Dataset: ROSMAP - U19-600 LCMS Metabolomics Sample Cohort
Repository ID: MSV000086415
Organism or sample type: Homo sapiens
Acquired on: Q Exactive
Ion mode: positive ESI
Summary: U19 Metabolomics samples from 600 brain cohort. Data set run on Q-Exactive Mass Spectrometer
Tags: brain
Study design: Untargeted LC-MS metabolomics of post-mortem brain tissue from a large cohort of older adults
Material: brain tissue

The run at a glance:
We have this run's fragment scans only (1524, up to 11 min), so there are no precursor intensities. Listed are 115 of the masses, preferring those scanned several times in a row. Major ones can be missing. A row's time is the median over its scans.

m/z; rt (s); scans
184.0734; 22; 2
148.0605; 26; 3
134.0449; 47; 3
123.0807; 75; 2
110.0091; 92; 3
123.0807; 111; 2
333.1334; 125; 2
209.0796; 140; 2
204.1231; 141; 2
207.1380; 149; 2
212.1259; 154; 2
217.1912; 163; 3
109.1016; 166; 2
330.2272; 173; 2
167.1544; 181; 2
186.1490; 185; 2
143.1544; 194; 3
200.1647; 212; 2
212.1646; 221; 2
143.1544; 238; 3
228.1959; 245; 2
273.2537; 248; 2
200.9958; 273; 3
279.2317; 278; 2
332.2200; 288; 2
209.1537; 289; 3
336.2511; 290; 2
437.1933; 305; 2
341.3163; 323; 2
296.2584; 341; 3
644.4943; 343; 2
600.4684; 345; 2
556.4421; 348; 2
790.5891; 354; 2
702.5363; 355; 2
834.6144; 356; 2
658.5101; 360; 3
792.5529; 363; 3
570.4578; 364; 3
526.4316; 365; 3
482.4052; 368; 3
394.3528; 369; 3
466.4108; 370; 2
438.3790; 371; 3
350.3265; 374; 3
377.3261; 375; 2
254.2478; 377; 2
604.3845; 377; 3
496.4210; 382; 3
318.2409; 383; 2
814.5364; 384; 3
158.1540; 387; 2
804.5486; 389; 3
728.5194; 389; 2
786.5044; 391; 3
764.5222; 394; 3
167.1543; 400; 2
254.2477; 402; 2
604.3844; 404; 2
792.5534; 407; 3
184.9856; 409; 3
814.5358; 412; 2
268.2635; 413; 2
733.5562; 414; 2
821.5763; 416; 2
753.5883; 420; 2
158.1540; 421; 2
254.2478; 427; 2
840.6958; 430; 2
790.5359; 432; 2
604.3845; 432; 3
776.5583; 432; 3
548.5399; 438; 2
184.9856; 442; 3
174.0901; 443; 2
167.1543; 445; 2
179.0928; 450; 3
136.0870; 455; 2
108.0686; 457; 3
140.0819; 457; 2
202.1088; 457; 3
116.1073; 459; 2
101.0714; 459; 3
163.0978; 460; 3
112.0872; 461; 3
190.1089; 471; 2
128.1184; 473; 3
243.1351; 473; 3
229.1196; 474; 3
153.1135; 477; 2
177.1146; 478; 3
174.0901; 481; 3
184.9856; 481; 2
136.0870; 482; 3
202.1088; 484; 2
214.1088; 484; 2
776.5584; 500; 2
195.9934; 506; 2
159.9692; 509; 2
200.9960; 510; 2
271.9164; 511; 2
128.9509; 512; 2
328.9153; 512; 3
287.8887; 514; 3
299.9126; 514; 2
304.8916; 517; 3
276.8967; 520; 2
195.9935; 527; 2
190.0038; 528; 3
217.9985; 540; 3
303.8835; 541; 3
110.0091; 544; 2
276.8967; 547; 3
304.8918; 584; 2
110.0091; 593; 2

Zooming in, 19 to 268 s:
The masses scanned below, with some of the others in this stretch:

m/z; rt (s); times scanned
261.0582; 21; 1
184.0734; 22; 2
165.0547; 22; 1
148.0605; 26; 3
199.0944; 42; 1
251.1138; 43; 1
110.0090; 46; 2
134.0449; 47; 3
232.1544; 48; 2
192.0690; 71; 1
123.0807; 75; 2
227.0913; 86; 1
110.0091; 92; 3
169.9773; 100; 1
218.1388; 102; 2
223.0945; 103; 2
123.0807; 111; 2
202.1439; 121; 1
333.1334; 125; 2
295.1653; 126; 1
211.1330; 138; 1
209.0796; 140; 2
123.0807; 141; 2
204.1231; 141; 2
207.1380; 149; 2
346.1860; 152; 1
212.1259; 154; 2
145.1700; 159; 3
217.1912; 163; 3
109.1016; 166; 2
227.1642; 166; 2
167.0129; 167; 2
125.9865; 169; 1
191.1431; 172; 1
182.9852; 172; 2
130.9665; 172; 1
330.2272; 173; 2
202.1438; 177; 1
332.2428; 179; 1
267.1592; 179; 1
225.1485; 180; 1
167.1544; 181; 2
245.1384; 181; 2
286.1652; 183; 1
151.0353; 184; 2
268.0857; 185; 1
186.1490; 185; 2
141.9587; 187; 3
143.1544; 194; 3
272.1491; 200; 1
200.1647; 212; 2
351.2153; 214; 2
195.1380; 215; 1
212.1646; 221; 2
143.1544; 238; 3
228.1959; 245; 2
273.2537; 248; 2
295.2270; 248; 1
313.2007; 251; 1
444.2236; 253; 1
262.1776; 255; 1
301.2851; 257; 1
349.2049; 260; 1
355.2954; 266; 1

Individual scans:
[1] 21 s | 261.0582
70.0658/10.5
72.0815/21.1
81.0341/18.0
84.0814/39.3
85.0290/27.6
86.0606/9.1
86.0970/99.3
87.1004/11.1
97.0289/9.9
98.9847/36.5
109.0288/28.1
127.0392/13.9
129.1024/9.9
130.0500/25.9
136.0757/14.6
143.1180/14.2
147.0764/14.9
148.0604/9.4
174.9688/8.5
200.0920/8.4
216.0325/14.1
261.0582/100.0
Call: Small ions: 130.0500 C5H8NO3+, 109.0288 C6H5O2+, 97.0289 C5H5O2+, 86.0606 C4H8NO+, 85.0290 C4H5O2+, 81.0341 C5H5O+.

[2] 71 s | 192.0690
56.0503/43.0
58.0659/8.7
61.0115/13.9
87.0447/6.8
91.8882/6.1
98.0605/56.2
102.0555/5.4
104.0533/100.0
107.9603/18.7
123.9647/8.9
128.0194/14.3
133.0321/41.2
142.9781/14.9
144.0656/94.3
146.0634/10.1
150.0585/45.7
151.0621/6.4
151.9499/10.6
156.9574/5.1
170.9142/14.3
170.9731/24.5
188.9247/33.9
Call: [M+H]+ of C7H13NO3S, probably N-acetyl-dl-methionine, CSCCC(NC(C)=O)C(=O)O. Estimated probability 0.88.
Structure candidates for C7H13NO3S [M+H]+, most likely first: N-acetyl-dl-methionine, CSCCC(NC(C)=O)C(=O)O, p=0.88; not listed, p=0.12
Assigned peaks: 150.0585 C5H12NO2S+ (C2H2O lost); 146.0634 C6H12NOS+ (CH2O2 lost); 144.0656 C6H10NO3+ (CH4S lost); 133.0321 C5H9O2S+ (C2H5NO lost); 104.0533 C4H10NS+ (C3H4O3 lost); 102.0555 C4H8NO2+ (C3H6OS lost); 98.0605 C5H8NO+ (C2H6O2S lost); 87.0447 C4H7O2+; 61.0115 C2H5S+; 58.0659 C3H8N+; 56.0503 C3H6N+

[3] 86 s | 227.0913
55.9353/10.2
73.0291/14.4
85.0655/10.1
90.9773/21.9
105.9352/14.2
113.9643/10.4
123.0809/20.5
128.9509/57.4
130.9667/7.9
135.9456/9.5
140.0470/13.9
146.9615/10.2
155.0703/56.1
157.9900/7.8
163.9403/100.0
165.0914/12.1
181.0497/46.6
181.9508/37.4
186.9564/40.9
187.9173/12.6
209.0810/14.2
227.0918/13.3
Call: Likely formula C11H14O5 ([M+H]+, ion C11H15O5+). Much of the strong signal is not assigned to this ion.

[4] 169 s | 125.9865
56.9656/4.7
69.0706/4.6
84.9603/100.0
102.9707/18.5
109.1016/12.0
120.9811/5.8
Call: Likely calcium adduct ion: CaC3H4NO2+. Estimated probability 0.79.

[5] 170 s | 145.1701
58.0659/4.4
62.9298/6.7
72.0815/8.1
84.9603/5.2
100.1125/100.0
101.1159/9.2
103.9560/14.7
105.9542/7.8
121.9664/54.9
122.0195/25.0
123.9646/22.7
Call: Likely formula C8H20N2 ([M+H]+, ion C8H21N2+). Much of the strong signal is not assigned to this ion.

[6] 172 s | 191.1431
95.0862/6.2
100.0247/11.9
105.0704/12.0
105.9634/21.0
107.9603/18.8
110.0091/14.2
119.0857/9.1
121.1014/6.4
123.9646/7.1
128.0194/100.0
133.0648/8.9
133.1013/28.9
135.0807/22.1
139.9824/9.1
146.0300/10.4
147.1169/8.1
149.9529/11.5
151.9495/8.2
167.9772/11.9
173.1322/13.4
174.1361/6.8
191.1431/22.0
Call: Composition C13H19O+; not identified further. Much of the strong signal is not assigned to this ion.

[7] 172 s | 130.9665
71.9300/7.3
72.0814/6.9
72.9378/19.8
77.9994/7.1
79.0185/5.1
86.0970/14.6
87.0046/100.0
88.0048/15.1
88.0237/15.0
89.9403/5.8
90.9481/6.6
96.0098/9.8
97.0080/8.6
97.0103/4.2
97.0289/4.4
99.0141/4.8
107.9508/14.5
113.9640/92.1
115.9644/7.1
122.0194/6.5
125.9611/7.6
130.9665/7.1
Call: Likely iron adduct ion: FeC2H5NO2+. This scan alone may not settle the call. Estimated probability 0.95.

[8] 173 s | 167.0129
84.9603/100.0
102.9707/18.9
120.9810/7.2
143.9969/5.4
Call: Reads as inorganic or metal-containing ion. Estimated probability 0.80.

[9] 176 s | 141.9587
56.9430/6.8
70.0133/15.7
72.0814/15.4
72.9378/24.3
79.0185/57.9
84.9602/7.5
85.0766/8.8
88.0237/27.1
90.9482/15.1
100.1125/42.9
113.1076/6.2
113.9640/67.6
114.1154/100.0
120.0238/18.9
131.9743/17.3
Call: Likely iron adduct ion: FeC3H4NO2+. This scan alone may not settle the call. Estimated probability 0.95.

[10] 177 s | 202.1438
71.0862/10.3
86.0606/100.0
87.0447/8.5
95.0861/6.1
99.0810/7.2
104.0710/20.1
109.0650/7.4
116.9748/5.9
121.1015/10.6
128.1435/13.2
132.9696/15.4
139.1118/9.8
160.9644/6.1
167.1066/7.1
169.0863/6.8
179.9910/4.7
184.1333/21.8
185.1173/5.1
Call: [M+H]+ of C10H19NO3; a weak lead is GABA-C6:0, CCCCCC(=O)NCCCC(=O)O or something close to it. The candidate was generated in silico. Estimated probability 0.60.
Assigned peaks: 185.1173 C10H17O3+ (NH3 lost); 184.1333 C10H18NO2+ (H2O lost); 167.1066 C10H15O2+ (H2O + NH3 lost); 139.1118 C9H15O+ (CH5NO2 lost); 128.1435 C8H18N+ (C2H2O3 lost); 121.1015 C9H13+; 109.0650 C7H9O+; 104.0710 C4H10NO2+ (C6H10O lost); 99.0810 C6H11O+; 95.0861 C7H11+; 87.0447 C4H7O2+; 86.0606 C4H8NO+; 71.0862 C5H11+

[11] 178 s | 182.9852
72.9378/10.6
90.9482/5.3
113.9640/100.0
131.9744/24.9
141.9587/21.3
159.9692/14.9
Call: Reads as inorganic or metal-containing ion. Estimated probability 0.80.

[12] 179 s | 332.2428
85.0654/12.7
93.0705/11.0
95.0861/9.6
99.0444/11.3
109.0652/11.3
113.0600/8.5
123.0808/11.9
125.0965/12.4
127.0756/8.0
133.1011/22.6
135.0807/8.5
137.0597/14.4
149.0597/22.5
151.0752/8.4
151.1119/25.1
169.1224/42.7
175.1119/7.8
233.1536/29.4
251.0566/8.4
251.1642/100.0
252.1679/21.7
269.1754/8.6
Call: Likely formula C17H30O5 ([M+NH4]+, ion C17H34NO5+). Estimated probability 0.77.
Assigned peaks: 269.1754 C15H25O4+; 251.1642 C15H23O3+; 233.1536 C15H21O2+; 175.1119 C12H15O+; 169.1224 C10H17O2+; 151.1119 C10H15O+; 151.0752 C9H11O2+; 149.0597 C9H9O2+; 137.0597 C8H9O2+; 135.0807 C9H11O+; 133.1011 C10H13+; 127.0756 C7H11O2+; 125.0965 C8H13O+; 123.0808 C8H11O+; 113.0600 C6H9O2+; 109.0652 C7H9O+; 99.0444 C5H7O2+; 95.0861 C7H11+; 93.0705 C7H9+; 85.0654 C5H9O+

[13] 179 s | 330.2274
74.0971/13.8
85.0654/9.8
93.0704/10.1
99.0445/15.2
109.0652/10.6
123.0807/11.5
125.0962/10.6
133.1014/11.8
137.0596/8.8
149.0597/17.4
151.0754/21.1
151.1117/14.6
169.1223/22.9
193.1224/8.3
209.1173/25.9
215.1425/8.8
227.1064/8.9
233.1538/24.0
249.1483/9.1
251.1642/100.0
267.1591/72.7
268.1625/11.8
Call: Likely formula C17H28O5 ([M+NH4]+, ion C17H32NO5+). Estimated probability 0.82.
Structure candidates for C17H28O5 [M+NH4]+, most likely first: Arteether, CCOC1OC2OC3(C)CCC4C(C)CCC(C1C)C24OO3, p=0.22; not listed, p=0.78
Assigned peaks: 267.1591 C15H23O4+; 251.1642 C15H23O3+; 233.1538 C15H21O2+; 169.1223 C10H17O2+; 151.1117 C10H15O+; 151.0754 C9H11O2+; 149.0597 C9H9O2+; 137.0596 C8H9O2+; 133.1014 C10H13+; 125.0962 C8H13O+; 123.0807 C8H11O+; 109.0652 C7H9O+; 99.0445 C5H7O2+; 93.0704 C7H9+; 85.0654 C5H9O+

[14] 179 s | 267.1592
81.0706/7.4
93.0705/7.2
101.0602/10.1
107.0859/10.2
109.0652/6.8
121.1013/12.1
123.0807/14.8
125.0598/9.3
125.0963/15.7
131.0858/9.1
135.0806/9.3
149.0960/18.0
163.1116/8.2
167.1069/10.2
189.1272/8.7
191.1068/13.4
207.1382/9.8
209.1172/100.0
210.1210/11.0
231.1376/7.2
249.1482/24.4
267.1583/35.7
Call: Likely formula C15H22O4 ([M+H]+, ion C15H23O4+). Estimated probability 0.80.
Assigned peaks: 267.1583 precursor; 209.1172 C12H17O3+ (C3H6O lost); 207.1382 C13H19O2+ (C2H4O2 lost); 191.1068 C12H15O2+ (C3H8O2 lost); 189.1272 C13H17O+ (C2H6O3 lost); 167.1069 C10H15O2+; 163.1116 C11H15O+; 149.0960 C10H13O+; 135.0806 C9H11O+; 131.0858 C10H11+; 125.0963 C8H13O+; 125.0598 C7H9O2+; 123.0807 C8H11O+; 121.1013 C9H13+; 109.0652 C7H9O+; 107.0859 C8H11+; 101.0602 C5H9O2+; 93.0705 C7H9+; 81.0706 C6H9+

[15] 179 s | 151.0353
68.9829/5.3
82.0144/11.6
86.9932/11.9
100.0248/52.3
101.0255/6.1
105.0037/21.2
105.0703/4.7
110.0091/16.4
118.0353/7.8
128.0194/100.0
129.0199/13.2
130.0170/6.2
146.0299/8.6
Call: Likely magnesium adduct ion: MgC5H7N2O2+. Estimated probability 0.79.

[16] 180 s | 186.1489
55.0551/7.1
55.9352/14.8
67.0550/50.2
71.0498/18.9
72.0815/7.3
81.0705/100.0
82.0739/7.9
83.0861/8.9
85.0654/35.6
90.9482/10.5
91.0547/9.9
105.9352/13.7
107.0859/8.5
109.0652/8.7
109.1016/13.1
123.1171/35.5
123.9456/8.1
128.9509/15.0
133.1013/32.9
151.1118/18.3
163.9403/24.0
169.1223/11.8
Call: Likely formula C10H16O2 ([M+NH4]+, ion C10H20NO2+). Estimated probability 0.80.
Assigned peaks: 169.1223 C10H17O2+ (NH3 lost); 151.1118 C10H15O+ (H2O + NH3 lost); 133.1013 C10H13+ (2 H2O + NH3 lost); 123.1171 C9H15+ (CH5NO2 lost); 109.1016 C8H13+ (C2H7NO2 lost); 109.0652 C7H9O+; 107.0859 C8H11+; 91.0547 C7H7+; 85.0654 C5H9O+; 83.0861 C6H11+; 81.0705 C6H9+; 71.0498 C4H7O+; 67.0550 C5H7+; 55.0551 C4H7+

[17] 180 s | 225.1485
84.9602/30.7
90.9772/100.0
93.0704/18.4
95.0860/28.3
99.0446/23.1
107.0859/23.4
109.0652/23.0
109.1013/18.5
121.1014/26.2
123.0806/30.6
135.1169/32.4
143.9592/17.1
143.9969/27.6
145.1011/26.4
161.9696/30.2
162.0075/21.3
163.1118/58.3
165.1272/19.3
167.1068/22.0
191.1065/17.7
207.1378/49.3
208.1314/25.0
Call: Composition C13H21O3+; not identified further. Estimated probability 0.97.
Structure candidates for C13H20O3 [M+H]+, most likely first: CC1(C)CCC2(OCCO2)C2CCC(=O)C21, p=0.09; CC12CCC3(CC1CCC1OC12)OCCO3, p=0.08; CC(=O)C=CC12OC1(C)CC(O)CC2(C)C, p=0.05; not listed, p=0.78
Assigned peaks: 207.1378 C13H19O2+ (H2O lost); 191.1065 C12H15O2+; 167.1068 C10H15O2+ (C3H6O lost); 165.1272 C11H17O+ (C2H4O2 lost); 163.1118 C11H15O+ (C2H6O2 lost); 145.1011 C11H13+; 135.1169 C10H15+ (C3H6O3 lost); 123.0806 C8H11O+; 121.1014 C9H13+; 109.1013 C8H13+; 109.0652 C7H9O+; 107.0859 C8H11+; 99.0446 C5H7O2+; 95.0860 C7H11+; 93.0704 C7H9+

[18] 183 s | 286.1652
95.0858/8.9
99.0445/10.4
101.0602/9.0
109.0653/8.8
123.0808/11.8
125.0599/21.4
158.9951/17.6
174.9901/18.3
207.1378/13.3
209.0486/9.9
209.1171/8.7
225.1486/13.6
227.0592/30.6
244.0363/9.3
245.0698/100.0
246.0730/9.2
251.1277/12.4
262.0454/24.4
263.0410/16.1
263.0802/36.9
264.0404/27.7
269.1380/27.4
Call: Ion formula probably C14H24NO5+. Much of the strong signal is not assigned to this ion.

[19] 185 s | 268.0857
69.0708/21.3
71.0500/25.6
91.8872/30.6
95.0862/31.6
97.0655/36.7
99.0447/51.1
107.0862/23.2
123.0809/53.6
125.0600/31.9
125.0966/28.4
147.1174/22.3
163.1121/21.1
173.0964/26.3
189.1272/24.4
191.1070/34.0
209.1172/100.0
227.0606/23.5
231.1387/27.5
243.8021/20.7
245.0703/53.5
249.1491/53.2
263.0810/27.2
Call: Small ions: 163.1121 C11H15O+, 125.0966 C8H13O+, 125.0600 C7H9O2+, 123.0809 C8H11O+, 107.0862 C8H11+, 99.0447 C5H7O2+, 97.0655 C6H9O+, 95.0862 C7H11+.

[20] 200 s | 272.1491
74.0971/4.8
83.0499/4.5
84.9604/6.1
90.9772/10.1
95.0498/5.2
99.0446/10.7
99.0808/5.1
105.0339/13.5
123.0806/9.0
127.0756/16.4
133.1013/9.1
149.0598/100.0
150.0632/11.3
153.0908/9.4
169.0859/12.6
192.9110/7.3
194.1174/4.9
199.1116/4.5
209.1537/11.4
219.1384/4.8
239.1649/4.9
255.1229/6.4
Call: Tentatively 2-[2-(2-hydroxyethoxy)ethoxy]ethyl benzoate, O=C(OCCOCCOCCO)c1ccccc1 (C13H18O5, [M+NH4]+). Estimated probability 0.51.
Structure candidates for C13H18O5 [M+NH4]+, most likely first: 2-[2-(2-hydroxyethoxy)ethoxy]ethyl benzoate, O=C(OCCOCCOCCO)c1ccccc1, p=0.51; not listed, p=0.49
Assigned peaks: 255.1229 C13H19O5+ (NH3 lost); 194.1174 C11H16NO2+ (C2H6O3 lost); 169.0859 C9H13O3+; 153.0908 C9H13O2+; 149.0598 C9H9O2+; 133.1013 C10H13+; 127.0756 C7H11O2+; 123.0806 C8H11O+; 105.0339 C7H5O+; 99.0808 C6H11O+; 99.0446 C5H7O2+; 95.0498 C6H7O+; 83.0499 C5H7O+

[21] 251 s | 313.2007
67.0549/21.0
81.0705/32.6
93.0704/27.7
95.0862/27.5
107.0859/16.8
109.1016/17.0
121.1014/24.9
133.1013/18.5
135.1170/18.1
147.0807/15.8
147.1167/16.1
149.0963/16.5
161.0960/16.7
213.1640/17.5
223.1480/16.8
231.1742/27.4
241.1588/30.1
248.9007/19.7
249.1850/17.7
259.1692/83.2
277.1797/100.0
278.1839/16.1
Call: Likely formula C17H28O5 ([M+H]+, ion C17H29O5+). Estimated probability 0.74.
Assigned peaks: 277.1797 C17H25O3+ (2 H2O lost); 259.1692 C17H23O2+ (3 H2O lost); 249.1850 C16H25O2+ (CH2O2 + H2O lost); 241.1588 C17H21O+; 231.1742 C16H23O+; 223.1480 C17H19+; 213.1640 C16H21+; 161.0960 C11H13O+; 149.0963 C10H13O+; 147.1167 C11H15+; 147.0807 C10H11O+; 135.1170 C10H15+; 133.1013 C10H13+; 121.1014 C9H13+; 109.1016 C8H13+; 107.0859 C8H11+; 95.0862 C7H11+; 93.0704 C7H9+; 81.0705 C6H9+; 67.0549 C5H7+

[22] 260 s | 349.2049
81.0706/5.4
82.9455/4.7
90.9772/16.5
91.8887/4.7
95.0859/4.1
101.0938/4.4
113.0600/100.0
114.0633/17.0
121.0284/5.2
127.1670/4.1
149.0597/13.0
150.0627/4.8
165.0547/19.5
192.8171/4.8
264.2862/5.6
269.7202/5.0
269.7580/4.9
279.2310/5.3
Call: Tentatively Tetraethylene glycol dimethacrylate, C=C(C)C(=O)OCCOCCOCCOCCOC(=O)C(=C)C (C16H26O7, [M+NH4]+). What was isolated is the M+1 isotope of that ion. Estimated probability 0.64.

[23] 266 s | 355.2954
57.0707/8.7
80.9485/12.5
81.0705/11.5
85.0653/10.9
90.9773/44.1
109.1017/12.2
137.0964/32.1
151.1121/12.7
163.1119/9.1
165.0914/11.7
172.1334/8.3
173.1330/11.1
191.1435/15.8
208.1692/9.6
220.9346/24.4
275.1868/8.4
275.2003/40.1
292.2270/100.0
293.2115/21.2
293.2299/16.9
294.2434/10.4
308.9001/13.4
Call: Ion formula probably C20H39N2O3+. Another ion of the same compound would help confirm this.

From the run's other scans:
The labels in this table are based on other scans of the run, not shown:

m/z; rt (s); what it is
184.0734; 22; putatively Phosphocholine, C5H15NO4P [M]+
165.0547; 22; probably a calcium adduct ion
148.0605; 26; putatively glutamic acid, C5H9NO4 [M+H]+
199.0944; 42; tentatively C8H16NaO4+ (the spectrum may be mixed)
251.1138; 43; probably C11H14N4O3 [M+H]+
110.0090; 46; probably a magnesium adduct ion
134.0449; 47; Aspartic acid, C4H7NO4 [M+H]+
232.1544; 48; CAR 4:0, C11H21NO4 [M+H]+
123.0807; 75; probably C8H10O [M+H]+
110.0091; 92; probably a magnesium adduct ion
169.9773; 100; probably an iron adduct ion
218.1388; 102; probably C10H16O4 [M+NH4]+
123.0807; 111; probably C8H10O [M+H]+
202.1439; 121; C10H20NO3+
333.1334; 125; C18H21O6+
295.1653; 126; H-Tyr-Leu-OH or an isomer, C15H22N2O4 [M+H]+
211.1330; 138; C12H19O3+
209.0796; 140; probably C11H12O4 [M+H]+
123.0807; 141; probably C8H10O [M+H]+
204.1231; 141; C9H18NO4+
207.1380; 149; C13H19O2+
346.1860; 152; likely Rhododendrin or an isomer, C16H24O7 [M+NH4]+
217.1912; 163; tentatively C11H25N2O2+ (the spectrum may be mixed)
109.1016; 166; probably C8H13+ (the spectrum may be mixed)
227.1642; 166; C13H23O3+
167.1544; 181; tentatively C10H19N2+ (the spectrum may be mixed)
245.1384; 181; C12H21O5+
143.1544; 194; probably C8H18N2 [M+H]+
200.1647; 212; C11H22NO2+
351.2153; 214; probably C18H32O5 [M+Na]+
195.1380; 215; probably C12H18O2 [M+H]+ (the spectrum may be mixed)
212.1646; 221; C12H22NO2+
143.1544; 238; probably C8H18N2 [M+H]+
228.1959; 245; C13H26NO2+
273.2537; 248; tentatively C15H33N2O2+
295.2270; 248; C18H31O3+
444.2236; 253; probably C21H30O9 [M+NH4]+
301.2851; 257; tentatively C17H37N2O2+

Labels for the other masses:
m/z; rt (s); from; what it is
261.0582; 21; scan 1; unassigned
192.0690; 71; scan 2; likely N-acetyl-dl-methionine, C7H13NO3S [M+H]+
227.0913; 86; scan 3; probably C11H14O5 [M+H]+ (the spectrum may be mixed)
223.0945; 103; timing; probably [M+Na]+ of the molecule that gives 218.1388 (C10H16O4)
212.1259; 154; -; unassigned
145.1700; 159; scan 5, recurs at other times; probably C8H20N2 [M+H]+ (the spectrum may be mixed) (perhaps background, or a peak's tail)
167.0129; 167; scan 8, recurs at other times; probably an inorganic or metal-containing ion (perhaps background, or a peak's tail)
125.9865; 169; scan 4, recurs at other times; probably a calcium adduct ion (perhaps background, or a peak's tail)
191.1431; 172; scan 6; probably C13H19O+ (the spectrum may be mixed)
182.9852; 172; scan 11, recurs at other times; probably an inorganic or metal-containing ion (perhaps background, or a peak's tail)
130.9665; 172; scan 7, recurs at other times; probably an iron adduct ion (perhaps background, or a peak's tail)
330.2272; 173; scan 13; probably C17H28O5 [M+NH4]+
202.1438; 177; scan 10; tentatively GABA-C6:0 or an isomer, C10H19NO3 [M+H]+
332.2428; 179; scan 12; probably C17H30O5 [M+NH4]+
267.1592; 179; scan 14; probably C15H22O4 [M+H]+
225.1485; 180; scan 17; C13H21O3+
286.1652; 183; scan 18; tentatively C14H24NO5+ (the spectrum may be mixed)
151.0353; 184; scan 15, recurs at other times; probably a magnesium adduct ion (perhaps background, or a peak's tail)
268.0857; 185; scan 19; unassigned
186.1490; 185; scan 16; probably C10H16O2 [M+NH4]+
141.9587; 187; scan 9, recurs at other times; probably an iron adduct ion (perhaps background, or a peak's tail)
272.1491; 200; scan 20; tentatively 2-[2-(2-hydroxyethoxy)ethoxy]ethyl benzoate, C13H18O5 [M+NH4]+, usually a lab contaminant
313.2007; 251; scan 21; probably C17H28O5 [M+H]+
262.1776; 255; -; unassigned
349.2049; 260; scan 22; perhaps an isotope peak of C16H30NO7+
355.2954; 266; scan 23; tentatively C20H39N2O3+

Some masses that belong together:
- At 102 s, 2 masses probably come from one molecule, C10H16O4: 218.1388 [M+NH4]+ and 223.0945 [M+Na]+.